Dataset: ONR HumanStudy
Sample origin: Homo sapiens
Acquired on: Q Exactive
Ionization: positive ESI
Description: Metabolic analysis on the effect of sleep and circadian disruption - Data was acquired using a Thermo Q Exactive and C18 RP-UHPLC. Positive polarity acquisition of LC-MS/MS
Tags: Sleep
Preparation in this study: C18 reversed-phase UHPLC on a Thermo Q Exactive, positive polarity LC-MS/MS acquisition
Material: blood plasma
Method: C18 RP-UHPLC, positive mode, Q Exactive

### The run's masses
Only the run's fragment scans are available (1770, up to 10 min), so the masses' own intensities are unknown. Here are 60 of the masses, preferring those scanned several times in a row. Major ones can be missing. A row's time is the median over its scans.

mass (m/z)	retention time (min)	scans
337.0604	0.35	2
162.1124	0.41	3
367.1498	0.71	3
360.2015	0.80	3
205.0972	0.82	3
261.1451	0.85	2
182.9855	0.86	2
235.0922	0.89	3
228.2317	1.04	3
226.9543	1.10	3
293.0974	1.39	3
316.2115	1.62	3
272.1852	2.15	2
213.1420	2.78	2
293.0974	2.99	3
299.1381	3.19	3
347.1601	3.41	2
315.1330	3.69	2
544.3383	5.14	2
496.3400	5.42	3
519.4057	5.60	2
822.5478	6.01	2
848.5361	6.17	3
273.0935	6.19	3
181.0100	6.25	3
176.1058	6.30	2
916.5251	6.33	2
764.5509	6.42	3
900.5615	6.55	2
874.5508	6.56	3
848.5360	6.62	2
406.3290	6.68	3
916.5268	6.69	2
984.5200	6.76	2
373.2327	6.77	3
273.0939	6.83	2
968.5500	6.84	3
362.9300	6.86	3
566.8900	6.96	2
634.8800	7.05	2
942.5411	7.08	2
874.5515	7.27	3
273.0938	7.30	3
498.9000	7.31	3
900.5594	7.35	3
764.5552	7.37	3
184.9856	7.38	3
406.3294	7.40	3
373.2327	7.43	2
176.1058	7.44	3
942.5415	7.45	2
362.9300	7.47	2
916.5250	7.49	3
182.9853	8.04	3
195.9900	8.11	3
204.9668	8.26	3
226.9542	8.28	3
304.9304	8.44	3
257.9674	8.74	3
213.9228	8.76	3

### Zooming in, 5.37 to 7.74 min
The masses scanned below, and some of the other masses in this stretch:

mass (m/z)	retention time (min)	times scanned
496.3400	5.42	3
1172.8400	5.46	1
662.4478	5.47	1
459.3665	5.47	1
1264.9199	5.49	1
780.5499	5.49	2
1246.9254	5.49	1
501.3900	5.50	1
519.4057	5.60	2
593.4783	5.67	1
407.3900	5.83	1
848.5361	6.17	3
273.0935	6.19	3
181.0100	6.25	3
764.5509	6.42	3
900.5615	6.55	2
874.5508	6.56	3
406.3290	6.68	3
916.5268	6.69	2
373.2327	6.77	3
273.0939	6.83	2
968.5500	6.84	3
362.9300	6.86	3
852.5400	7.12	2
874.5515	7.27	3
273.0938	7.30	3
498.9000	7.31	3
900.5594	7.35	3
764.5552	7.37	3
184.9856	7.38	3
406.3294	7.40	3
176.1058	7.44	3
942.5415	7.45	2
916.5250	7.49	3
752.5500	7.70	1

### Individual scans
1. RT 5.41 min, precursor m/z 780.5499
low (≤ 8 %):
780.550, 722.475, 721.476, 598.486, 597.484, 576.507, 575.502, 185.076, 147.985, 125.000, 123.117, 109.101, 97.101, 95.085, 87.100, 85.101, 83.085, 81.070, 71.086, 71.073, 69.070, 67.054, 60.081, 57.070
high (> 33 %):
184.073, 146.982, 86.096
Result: Tentatively the lipid PC 36:5 (C44H78NO8P, [M+H]+).

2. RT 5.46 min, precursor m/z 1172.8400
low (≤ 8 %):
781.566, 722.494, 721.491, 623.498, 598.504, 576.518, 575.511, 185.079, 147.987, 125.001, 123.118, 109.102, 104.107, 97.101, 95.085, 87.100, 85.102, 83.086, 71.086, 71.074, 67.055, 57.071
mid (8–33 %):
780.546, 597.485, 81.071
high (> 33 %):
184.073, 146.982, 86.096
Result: Small ions: 95.085 C7H11+, 86.096 C5H12N+, 81.071 C6H9+.

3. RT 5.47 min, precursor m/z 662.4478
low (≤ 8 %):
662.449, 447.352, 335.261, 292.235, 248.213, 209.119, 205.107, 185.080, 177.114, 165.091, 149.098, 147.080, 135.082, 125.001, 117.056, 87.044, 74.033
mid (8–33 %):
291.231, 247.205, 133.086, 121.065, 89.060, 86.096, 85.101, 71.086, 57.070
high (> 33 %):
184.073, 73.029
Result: Small ions: 89.060 C4H9O2+, 85.101 C6H13+, 73.029 C3H5O2+, 71.086 C5H11+, 57.070 C4H9+.

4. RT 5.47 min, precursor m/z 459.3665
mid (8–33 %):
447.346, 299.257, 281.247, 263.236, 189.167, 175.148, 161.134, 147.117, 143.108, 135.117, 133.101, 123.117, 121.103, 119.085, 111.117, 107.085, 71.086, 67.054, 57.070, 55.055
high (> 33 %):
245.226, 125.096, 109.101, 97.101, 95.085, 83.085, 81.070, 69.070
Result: Best ion formula, uncertain: C26H51O6+.

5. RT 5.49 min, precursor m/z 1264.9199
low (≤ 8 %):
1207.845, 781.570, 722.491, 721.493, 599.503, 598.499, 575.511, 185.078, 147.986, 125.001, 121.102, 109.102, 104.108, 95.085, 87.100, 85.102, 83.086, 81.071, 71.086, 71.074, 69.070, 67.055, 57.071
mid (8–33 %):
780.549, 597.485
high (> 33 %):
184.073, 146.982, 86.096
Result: Small ions: 95.085 C7H11+, 86.096 C5H12N+.

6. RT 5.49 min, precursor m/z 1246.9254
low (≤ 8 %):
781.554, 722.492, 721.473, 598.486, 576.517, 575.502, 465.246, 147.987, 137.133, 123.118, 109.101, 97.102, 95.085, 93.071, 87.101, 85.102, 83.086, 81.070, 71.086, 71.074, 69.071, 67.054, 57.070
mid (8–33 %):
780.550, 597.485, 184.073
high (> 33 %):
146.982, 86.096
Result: Small ions: 95.085 C7H11+, 86.096 C5H12N+, 81.070 C6H9+.

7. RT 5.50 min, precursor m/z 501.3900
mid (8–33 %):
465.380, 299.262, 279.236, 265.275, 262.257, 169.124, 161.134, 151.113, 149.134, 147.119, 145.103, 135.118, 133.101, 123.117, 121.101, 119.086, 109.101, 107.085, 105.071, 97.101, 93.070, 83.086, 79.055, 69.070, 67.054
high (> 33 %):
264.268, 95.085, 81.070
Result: Best ion formula, uncertain: C32H53O4+.

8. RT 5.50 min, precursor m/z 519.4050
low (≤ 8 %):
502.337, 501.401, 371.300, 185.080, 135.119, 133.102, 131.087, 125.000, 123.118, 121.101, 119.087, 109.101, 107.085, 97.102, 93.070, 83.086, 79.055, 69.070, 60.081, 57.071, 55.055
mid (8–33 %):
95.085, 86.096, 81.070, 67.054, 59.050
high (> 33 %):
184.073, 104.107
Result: Small ions: 104.107 C5H14NO+, 95.085 C7H11+, 86.096 C5H12N+, 81.070 C6H9+, 59.050 C3H7O+.

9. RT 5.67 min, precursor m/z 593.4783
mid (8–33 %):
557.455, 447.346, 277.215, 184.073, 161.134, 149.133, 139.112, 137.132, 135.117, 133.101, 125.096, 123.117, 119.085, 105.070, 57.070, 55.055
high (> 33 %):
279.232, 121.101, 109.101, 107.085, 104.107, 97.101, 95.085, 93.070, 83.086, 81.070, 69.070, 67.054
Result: The ion is C36H65O6+.

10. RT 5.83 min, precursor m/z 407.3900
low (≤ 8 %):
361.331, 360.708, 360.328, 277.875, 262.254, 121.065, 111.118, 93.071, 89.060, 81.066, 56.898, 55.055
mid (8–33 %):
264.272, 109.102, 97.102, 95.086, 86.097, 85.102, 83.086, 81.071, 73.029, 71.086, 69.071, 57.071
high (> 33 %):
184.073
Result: Small ions: 83.086 C6H11+, 81.071 C6H9+, 71.086 C5H11+, 69.071 C5H9+, 57.071 C4H9+.

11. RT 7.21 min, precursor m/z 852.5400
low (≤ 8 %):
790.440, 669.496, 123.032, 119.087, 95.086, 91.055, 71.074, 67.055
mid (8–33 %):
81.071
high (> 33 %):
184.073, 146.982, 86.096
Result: Small ions: 95.086 C7H11+, 91.055 C7H7+, 86.096 C5H12N+, 81.071 C6H9+, 67.055 C5H7+.

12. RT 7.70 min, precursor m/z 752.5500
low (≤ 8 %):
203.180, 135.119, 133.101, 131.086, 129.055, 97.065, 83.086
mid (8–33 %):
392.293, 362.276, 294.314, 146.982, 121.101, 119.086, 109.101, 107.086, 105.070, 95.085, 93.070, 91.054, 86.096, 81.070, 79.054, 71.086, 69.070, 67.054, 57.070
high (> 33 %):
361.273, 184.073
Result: Small ions: 119.086 C9H11+, 95.085 C7H11+, 86.096 C5H12N+, 81.070 C6H9+, 67.054 C5H7+.

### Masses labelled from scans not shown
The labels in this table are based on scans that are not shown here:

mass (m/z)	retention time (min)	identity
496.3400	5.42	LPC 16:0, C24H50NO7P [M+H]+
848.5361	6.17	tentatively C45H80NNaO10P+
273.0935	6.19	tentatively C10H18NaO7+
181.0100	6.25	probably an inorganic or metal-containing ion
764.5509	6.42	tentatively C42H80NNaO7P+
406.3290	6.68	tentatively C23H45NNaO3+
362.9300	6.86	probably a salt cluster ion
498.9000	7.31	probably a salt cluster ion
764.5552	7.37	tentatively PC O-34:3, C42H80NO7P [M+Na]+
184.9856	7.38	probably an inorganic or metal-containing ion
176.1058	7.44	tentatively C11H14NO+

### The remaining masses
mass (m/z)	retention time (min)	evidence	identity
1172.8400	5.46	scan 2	unlabelled
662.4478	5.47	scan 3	unlabelled
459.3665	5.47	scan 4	tentatively C26H51O6+
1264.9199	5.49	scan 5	unlabelled
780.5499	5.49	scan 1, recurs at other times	tentatively PC 36:5, C44H78NO8P [M+H]+ (perhaps background, or a peak's tail)
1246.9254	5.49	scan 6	unlabelled
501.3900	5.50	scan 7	tentatively C32H53O4+
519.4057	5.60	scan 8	unlabelled
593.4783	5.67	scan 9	C36H65O6+
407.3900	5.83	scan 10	unlabelled
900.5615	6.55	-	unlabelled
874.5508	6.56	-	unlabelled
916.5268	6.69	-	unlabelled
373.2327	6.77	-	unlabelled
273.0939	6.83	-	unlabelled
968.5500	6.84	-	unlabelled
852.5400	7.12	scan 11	unlabelled
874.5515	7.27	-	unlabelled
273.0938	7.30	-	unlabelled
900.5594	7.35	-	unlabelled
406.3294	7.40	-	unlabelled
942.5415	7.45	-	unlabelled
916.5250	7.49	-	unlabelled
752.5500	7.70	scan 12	unlabelled